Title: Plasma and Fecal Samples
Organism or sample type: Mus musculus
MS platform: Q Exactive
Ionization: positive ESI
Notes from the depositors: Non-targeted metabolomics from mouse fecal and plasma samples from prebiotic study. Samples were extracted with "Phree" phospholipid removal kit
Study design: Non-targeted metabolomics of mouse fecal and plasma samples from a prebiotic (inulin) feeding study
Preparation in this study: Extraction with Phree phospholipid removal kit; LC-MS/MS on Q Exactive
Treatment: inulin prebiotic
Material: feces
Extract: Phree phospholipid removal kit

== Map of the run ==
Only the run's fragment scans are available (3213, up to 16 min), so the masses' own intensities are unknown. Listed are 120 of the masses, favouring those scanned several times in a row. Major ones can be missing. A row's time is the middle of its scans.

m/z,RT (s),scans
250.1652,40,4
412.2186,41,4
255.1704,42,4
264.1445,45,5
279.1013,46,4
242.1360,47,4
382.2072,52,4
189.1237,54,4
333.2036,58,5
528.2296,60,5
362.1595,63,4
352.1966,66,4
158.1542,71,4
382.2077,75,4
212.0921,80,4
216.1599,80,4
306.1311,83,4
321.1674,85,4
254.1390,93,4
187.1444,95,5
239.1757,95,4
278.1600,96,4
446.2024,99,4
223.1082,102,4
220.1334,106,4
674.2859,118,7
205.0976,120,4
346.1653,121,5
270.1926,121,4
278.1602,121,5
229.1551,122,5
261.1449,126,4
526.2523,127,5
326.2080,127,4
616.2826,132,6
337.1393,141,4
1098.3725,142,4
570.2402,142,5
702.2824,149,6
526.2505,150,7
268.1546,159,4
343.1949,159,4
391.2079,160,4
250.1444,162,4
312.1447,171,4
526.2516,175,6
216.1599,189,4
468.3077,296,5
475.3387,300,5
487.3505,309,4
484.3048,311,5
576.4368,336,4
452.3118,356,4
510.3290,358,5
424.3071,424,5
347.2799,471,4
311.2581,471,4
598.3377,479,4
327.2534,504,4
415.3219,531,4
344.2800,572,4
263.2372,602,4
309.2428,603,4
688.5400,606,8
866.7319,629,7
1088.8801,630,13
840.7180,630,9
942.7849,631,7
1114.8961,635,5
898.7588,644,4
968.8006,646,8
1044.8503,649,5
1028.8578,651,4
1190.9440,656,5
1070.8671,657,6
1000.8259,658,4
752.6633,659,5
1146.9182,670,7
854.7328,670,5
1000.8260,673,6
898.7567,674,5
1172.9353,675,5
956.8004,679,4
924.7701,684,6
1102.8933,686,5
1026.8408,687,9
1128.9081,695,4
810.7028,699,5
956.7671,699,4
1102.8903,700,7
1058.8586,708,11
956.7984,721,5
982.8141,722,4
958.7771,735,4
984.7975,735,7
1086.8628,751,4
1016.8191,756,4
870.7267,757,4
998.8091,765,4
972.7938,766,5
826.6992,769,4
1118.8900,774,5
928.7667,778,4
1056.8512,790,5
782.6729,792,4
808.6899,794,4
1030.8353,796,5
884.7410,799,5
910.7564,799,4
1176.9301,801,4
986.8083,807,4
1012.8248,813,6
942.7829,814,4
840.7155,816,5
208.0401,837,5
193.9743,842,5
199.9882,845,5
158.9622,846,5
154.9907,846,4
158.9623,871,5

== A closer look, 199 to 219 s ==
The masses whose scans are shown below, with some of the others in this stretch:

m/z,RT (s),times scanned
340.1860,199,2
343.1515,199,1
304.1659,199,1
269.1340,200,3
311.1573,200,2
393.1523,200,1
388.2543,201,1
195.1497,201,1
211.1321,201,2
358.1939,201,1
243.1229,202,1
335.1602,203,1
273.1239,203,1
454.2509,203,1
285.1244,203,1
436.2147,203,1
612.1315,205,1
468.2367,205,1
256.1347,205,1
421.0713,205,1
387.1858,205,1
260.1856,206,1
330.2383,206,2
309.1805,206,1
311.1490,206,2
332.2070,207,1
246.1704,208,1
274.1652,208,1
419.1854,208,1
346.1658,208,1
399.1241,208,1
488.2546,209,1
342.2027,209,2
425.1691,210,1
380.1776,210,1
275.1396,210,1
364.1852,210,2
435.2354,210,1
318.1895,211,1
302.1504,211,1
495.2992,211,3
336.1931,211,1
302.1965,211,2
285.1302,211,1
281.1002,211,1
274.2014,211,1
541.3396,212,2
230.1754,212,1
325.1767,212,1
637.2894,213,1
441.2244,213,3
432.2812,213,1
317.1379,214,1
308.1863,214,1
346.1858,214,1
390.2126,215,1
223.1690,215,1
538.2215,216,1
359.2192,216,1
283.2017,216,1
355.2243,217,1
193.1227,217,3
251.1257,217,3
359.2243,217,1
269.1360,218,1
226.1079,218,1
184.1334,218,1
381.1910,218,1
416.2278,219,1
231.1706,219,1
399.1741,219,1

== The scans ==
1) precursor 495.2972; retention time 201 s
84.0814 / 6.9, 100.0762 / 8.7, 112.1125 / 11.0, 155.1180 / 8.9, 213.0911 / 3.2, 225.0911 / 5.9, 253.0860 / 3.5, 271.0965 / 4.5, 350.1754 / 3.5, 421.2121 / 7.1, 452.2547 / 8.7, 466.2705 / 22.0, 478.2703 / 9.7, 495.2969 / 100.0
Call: Likely formula C28H38N4O4 ([M+H]+, ion C28H39N4O4+).
Candidates for C28H38N4O4 [M+H]+, with the chance of each:
0.18 O=C1CC2NCCCNCCCCN(CCCN1)C(=O)CCc1ccc(O)c(c1)Oc1ccc2cc1 (in silico)
0.82 something else

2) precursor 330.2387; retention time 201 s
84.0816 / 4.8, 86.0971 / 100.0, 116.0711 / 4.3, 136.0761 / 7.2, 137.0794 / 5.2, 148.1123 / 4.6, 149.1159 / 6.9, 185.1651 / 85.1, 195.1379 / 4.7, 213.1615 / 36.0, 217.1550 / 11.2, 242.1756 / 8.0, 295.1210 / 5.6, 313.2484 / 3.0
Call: [M+H]+ of C16H31N3O4; a weak lead is Ile-Val-Val, CCC(C)C(N)C(=O)NC(C(=O)NC(C(=O)O)C(C)C)C(C)C or something close to it.
Candidates for C16H31N3O4 [M+H]+, with the chance of each:
0.22 Ile-Val-Val, CCC(C)C(N)C(=O)NC(C(=O)NC(C(=O)O)C(C)C)C(C)C
0.19 Leu-Val-Val, CC(C)CC(N)C(=O)NC(C(=O)NC(C(=O)O)C(C)C)C(C)C
0.03 Val-Leu-Val, CC(C)CC(NC(=O)C(N)C(C)C)C(=O)NC(C(=O)O)C(C)C
0.56 something else

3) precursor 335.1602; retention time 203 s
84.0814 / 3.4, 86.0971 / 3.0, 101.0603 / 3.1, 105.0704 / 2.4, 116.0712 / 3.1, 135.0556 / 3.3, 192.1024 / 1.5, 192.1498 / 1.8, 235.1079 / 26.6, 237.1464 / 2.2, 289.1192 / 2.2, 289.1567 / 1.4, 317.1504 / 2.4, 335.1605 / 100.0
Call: Likely formula C17H22N2O5 ([M+H]+, ion C17H23N2O5+).

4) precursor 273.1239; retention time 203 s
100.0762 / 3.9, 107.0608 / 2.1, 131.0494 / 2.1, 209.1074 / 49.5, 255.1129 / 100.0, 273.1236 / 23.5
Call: Likely formula C15H16N2O3 ([M+H]+, ion C15H17N2O3+). Class: Carboxylic acids and derivatives.

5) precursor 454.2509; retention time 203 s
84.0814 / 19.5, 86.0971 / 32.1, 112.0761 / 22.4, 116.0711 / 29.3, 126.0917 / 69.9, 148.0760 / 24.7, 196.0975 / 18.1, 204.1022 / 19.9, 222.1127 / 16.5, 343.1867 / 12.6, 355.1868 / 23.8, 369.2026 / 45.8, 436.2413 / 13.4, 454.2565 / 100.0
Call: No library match. Formula: undetermined. Precursor loses H2O to 436.2413. Small ions: 126.0917 C7H12NO+, 116.0711 C5H10NO2+, 112.0761 C6H10NO+, 86.0971 C5H12N+, 84.0814 C5H10N+. Commonly read as 86.0971 (leucine or isoleucine immonium), 84.0814 (lysine or pipecolate immonium), though other structures fit.

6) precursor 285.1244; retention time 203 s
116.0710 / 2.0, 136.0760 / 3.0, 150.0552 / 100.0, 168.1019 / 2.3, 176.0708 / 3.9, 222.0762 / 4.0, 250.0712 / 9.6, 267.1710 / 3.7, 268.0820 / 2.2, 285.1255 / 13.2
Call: Composition C16H17N2O3+; not identified further.

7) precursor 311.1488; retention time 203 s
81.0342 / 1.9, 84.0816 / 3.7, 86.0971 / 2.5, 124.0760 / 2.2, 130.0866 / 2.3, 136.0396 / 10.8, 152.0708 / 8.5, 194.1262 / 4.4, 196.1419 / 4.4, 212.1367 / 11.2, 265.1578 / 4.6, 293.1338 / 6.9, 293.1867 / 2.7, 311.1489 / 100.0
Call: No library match. Formula: undetermined. Small ions: 130.0866 C6H12NO2+, 124.0760 C7H10NO+, 86.0971 C5H12N+, 84.0816 C5H10N+, 81.0342 C5H5O+. Commonly read as 86.0971 (leucine or isoleucine immonium), 84.0816 (lysine or pipecolate immonium), though other structures fit.

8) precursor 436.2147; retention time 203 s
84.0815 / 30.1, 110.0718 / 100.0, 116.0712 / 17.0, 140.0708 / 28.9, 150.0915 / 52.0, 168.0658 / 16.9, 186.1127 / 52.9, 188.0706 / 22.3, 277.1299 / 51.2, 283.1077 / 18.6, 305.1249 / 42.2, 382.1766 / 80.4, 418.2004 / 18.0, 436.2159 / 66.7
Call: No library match. Formula: undetermined. Small ions: 116.0712 C5H10NO2+, 84.0815 C5H10N+. Commonly read as 84.0815 (lysine or pipecolate immonium), though other structures fit.

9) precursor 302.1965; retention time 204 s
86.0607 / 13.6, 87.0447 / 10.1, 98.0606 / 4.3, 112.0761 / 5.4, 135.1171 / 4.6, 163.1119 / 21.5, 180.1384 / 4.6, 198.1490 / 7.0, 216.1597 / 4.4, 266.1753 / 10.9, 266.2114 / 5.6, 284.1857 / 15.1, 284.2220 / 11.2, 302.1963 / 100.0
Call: Likely formula C15H27NO5 ([M+H]+, ion C15H28NO5+). Class: Carboxylic acids and derivatives.

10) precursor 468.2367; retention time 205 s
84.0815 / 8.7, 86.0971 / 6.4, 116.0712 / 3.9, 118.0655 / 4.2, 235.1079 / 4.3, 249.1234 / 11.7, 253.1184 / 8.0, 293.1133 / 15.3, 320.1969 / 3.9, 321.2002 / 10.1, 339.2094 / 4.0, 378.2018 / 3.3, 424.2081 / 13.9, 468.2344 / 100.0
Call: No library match. Formula: undetermined. Small ions: 118.0655 C8H8N+, 116.0712 C5H10NO2+, 86.0971 C5H12N+, 84.0815 C5H10N+. Commonly read as 86.0971 (leucine or isoleucine immonium), 84.0815 (lysine or pipecolate immonium), though other structures fit.

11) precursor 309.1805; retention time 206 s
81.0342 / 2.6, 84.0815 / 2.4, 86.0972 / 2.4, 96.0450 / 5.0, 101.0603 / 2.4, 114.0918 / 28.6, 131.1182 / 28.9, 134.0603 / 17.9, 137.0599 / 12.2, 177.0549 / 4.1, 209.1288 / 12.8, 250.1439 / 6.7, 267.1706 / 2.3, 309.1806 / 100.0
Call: Likely formula C16H24N2O4 ([M+H]+, ion C16H25N2O4+).
Candidates for C16H24N2O4 [M+H]+, with the chance of each:
0.18 COc1cc(CCC(=O)NCCCCNC(C)=O)ccc1O (in silico)
0.82 something else

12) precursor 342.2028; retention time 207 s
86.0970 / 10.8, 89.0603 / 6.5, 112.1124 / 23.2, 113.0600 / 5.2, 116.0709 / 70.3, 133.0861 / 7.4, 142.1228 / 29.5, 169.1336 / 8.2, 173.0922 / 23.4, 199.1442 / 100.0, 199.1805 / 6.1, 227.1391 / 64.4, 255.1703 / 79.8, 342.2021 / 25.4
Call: Likely formula C16H27N3O5 ([M+H]+, ion C16H28N3O5+).

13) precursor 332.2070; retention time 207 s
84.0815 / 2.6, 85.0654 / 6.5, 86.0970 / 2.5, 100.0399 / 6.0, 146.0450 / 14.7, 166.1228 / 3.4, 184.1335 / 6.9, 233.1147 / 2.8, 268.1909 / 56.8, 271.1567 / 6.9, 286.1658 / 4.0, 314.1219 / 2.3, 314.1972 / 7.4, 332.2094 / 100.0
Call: Likely formula C16H29NO6 ([M+H]+, ion C16H30NO6+).

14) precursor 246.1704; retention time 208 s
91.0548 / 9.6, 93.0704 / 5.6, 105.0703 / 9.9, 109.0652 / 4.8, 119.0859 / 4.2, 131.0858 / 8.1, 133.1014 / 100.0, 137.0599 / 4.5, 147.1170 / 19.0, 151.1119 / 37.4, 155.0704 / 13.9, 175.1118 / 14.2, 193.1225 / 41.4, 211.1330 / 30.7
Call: Likely formula C12H20O4 ([M+NH4]+, ion C12H24NO4+).
Candidates for C12H20O4 [M+NH4]+, with the chance of each:
0.19 11-hydroxy-9,10-dihydrojasmonic acid, CC(O)CCCC1C(=O)CCC1CC(=O)O
0.03 12-hydroxy-9,10-dihydrojasmonic acid, O=C(O)CC1CCC(=O)C1CCCCCO
0.78 something else

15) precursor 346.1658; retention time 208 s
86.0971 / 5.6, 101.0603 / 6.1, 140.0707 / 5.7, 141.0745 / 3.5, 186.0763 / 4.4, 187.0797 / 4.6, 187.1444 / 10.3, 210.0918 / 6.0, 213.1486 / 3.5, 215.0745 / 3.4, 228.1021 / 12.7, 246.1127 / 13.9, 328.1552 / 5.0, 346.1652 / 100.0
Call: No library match. Formula: undetermined. Precursor loses H2O to 328.1552. Small ions: 101.0603 C5H9O2+, 86.0971 C5H12N+.

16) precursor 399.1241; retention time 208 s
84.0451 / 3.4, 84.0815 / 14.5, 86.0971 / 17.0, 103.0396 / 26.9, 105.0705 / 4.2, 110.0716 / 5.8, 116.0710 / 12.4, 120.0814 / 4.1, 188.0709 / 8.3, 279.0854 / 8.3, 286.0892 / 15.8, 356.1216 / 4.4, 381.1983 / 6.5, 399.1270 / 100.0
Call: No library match. Formula: undetermined. Small ions: 116.0710 C5H10NO2+, 110.0716 C5H8N3+, 103.0396 C4H7O3+, 86.0971 C5H12N+, 84.0815 C5H10N+. Commonly read as 110.0716 (histidine immonium), 86.0971 (leucine or isoleucine immonium), 84.0815 (lysine or pipecolate immonium), though other structures fit.

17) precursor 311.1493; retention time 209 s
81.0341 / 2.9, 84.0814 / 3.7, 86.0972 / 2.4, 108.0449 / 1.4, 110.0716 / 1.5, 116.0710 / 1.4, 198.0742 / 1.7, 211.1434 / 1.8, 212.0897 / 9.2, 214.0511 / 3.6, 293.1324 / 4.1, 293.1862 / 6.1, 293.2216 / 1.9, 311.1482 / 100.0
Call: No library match. Formula: undetermined. Small ions: 110.0716 C5H8N3+, 108.0449 C6H6NO+, 86.0972 C5H12N+, 84.0814 C5H10N+, 81.0341 C5H5O+. Commonly read as 110.0716 (histidine immonium), 86.0972 (leucine or isoleucine immonium), 84.0814 (lysine or pipecolate immonium), though other structures fit.

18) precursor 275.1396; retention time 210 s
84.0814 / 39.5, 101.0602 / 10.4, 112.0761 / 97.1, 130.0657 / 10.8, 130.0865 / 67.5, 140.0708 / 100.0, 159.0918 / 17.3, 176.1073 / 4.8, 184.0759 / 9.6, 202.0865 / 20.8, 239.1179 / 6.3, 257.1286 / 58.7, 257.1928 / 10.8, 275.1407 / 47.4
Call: Likely formula C15H18N2O3 ([M+H]+, ion C15H19N2O3+).

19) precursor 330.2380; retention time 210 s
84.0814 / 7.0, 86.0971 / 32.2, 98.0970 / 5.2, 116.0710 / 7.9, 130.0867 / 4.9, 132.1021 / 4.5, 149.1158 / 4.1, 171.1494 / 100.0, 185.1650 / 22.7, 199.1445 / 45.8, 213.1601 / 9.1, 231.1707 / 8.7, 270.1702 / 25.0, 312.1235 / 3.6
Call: Likely formula C16H31N3O4 ([M+H]+, ion C16H32N3O4+).

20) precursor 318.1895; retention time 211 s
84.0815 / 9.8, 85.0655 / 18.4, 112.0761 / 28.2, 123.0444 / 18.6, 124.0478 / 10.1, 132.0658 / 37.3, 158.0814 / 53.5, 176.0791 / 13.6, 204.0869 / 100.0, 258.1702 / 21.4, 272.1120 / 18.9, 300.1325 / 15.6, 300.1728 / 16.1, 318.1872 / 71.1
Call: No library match. Formula: undetermined. Small ions: 132.0658 C5H10NO3+, 112.0761 C6H10NO+, 85.0655 C5H9O+, 84.0815 C5H10N+.

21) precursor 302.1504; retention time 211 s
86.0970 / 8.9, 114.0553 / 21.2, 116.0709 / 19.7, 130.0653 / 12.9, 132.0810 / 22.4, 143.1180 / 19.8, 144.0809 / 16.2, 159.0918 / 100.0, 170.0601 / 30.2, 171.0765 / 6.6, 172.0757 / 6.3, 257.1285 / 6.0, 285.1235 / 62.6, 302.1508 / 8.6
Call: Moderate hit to trp-pro, NC(Cc1c[nH]c2ccccc12)C(=O)N1CCCC1C(=O)O; C16H19N3O3 as [M+H]+. The formula is firmer than the structure.

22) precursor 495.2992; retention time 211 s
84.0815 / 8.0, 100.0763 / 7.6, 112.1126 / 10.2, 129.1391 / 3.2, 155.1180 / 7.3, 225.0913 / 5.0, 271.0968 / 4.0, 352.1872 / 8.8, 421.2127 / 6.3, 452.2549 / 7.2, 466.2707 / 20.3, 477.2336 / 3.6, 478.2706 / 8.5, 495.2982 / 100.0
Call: Likely formula C28H38N4O4 ([M+H]+, ion C28H39N4O4+). A better scan would help confirm this.
Candidates for C28H38N4O4 [M+H]+, with the chance of each:
0.13 O=C1CC2NCCCNCCCCN(CCCN1)C(=O)CCc1ccc(O)c(c1)Oc1ccc2cc1 (in silico)
0.87 something else

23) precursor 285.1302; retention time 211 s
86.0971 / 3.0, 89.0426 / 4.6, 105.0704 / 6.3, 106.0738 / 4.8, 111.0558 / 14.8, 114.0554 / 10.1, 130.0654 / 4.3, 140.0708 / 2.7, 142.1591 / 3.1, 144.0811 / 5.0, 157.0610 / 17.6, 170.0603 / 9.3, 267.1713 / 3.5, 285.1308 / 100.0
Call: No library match. Formula: undetermined. Small ions: 105.0704 C8H9+.

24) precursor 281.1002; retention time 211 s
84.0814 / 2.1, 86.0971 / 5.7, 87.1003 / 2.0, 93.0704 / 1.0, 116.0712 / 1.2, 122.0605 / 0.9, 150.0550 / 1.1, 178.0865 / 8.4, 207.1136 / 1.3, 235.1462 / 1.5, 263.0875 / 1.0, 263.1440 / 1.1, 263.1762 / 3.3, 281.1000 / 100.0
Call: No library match. Formula: undetermined. Small ions: 122.0605 C7H8NO+, 116.0712 C5H10NO2+, 93.0704 C7H9+, 86.0971 C5H12N+, 84.0814 C5H10N+. Commonly read as 86.0971 (leucine or isoleucine immonium), 84.0814 (lysine or pipecolate immonium), though other structures fit.

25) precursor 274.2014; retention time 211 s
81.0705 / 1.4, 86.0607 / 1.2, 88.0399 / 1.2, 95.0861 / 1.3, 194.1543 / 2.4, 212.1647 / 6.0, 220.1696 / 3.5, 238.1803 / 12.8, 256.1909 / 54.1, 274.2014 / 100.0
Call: Likely formula C14H27NO4 ([M+H]+, ion C14H28NO4+).

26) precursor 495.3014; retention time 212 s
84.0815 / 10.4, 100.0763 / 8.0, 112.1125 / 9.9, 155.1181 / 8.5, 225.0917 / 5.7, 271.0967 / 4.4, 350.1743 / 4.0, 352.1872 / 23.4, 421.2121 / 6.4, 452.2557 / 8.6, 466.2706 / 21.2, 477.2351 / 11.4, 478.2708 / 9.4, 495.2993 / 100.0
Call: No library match. Formula: undetermined. Small ions: 112.1125 C7H14N+, 100.0763 C5H10NO+, 84.0815 C5H10N+. Commonly read as 84.0815 (lysine or pipecolate immonium), though other structures fit.

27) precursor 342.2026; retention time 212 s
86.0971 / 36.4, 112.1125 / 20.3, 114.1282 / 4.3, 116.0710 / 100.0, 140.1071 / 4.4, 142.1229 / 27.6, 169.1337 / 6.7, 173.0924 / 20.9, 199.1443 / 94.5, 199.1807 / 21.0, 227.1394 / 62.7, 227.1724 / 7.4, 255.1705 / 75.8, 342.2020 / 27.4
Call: Likely formula C16H27N3O5 ([M+H]+, ion C16H28N3O5+).

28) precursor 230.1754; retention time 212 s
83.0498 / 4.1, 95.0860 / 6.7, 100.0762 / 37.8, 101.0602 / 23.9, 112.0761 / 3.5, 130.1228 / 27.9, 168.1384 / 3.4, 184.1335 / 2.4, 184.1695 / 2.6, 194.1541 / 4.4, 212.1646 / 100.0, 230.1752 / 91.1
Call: Composition C12H24NO3+; not identified further.

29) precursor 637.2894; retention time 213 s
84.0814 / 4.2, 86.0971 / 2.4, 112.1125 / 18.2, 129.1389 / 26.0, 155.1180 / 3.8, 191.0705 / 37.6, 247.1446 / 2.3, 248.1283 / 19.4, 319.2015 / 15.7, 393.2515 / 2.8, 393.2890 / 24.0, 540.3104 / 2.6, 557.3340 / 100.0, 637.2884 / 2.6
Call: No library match. Formula: undetermined. Precursor loses SO3 to 557.3340. Small ions: 129.1389 C7H17N2+, 112.1125 C7H14N+.

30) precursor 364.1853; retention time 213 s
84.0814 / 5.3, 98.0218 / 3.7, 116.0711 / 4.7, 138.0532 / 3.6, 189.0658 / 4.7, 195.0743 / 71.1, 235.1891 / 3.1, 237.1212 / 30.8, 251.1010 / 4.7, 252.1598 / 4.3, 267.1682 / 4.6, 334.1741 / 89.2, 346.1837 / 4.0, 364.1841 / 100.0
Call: Elutes with scan 12, and the two masses fit one molecule, C16H27N3O5, as [M+H]+ there and [M+Na]+ here. So this ion is probably C16H27N3NaO5+.

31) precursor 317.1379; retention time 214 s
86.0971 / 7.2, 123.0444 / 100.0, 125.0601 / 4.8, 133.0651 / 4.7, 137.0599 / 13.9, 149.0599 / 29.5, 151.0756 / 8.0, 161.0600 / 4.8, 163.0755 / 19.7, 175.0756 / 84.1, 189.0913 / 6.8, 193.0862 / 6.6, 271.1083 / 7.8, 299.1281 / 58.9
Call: Composition C18H21O5+; not identified further.

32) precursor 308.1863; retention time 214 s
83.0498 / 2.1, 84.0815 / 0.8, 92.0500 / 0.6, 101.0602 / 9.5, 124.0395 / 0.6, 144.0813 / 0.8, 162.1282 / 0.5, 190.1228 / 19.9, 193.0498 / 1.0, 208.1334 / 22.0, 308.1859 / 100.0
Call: Tentative composition C17H26NO4+.

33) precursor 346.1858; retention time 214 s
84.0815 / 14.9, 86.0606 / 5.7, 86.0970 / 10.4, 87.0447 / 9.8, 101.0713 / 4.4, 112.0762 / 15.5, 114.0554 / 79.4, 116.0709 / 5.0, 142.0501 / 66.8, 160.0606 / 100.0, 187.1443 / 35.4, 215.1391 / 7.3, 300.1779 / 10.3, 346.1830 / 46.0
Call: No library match. Formula: undetermined. Small ions: 142.0501 C6H8NO3+, 114.0554 C5H8NO2+, 112.0762 C6H10NO+, 86.0970 C5H12N+, 84.0815 C5H10N+.

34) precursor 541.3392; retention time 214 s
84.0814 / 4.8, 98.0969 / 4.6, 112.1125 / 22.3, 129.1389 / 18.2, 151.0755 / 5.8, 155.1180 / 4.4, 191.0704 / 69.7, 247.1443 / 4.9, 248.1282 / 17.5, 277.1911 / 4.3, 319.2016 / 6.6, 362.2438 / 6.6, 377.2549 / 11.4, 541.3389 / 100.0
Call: Likely formula C30H44N4O5 ([M+H]+, ion C30H45N4O5+).

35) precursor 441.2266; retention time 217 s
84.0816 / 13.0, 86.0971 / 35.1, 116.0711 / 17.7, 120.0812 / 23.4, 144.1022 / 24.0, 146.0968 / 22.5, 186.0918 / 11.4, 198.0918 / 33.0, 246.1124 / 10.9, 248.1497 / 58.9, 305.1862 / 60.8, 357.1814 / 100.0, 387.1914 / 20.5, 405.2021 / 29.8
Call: Likely formula C21H32N2O8 ([M+H]+, ion C21H33N2O8+).

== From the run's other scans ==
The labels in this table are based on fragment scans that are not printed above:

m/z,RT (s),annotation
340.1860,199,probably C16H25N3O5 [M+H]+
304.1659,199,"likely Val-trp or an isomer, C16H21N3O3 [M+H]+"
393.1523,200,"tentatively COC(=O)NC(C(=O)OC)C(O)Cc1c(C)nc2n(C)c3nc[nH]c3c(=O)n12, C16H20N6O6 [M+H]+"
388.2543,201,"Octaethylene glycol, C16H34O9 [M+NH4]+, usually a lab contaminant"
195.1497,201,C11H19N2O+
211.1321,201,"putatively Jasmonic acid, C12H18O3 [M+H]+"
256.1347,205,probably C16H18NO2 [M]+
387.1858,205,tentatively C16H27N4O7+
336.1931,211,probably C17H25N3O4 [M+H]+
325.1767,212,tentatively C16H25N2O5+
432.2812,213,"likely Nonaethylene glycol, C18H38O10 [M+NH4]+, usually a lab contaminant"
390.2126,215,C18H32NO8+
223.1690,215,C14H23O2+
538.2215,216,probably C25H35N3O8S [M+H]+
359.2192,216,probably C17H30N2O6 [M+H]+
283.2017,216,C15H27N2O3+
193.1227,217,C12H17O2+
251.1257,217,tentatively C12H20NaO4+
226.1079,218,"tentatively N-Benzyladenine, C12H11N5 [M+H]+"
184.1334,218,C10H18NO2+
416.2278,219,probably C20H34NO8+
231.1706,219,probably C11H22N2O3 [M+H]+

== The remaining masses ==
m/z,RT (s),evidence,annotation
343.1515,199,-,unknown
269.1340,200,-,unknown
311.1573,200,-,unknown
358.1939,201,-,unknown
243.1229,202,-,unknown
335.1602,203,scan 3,probably C17H22N2O5 [M+H]+
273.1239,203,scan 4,probably C15H16N2O3 [M+H]+
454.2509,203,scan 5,unknown
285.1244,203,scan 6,C16H17N2O3+
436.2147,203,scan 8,unknown
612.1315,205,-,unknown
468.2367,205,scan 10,unknown
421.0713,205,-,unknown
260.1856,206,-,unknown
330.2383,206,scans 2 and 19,"tentatively Ile-Val-Val or an isomer, C16H31N3O4 [M+H]+"
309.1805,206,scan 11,probably C16H24N2O4 [M+H]+
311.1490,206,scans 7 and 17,unknown
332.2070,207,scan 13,probably C16H29NO6 [M+H]+
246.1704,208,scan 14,probably C12H20O4 [M+NH4]+
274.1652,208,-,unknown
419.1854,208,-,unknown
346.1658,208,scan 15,unknown
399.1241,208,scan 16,unknown
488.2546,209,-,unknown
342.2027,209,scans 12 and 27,probably C16H27N3O5 [M+H]+
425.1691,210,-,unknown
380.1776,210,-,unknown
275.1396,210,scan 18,probably C15H18N2O3 [M+H]+
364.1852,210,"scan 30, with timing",probably [M+Na]+ of the molecule that gives 342.2027 (C16H27N3O5)
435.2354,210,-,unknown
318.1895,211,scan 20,unknown
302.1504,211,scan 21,"tentatively trp-pro or an isomer, C16H19N3O3 [M+H]+"
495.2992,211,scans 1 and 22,probably C28H38N4O4 [M+H]+
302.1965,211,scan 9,probably C15H27NO5 [M+H]+
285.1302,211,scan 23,unknown
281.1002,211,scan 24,unknown
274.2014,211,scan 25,probably C14H27NO4 [M+H]+
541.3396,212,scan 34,probably C30H44N4O5 [M+H]+
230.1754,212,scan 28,C12H24NO3+
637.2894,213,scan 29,unknown
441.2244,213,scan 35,probably C21H32N2O8 [M+H]+
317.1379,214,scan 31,C18H21O5+
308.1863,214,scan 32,tentatively C17H26NO4+
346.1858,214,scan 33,unknown
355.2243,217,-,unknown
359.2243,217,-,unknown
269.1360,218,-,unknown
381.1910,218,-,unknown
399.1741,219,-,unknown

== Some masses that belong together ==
- At 209 s, 2 masses probably come from one molecule, C16H27N3O5: 342.2027 [M+H]+ and 364.1852 [M+Na]+.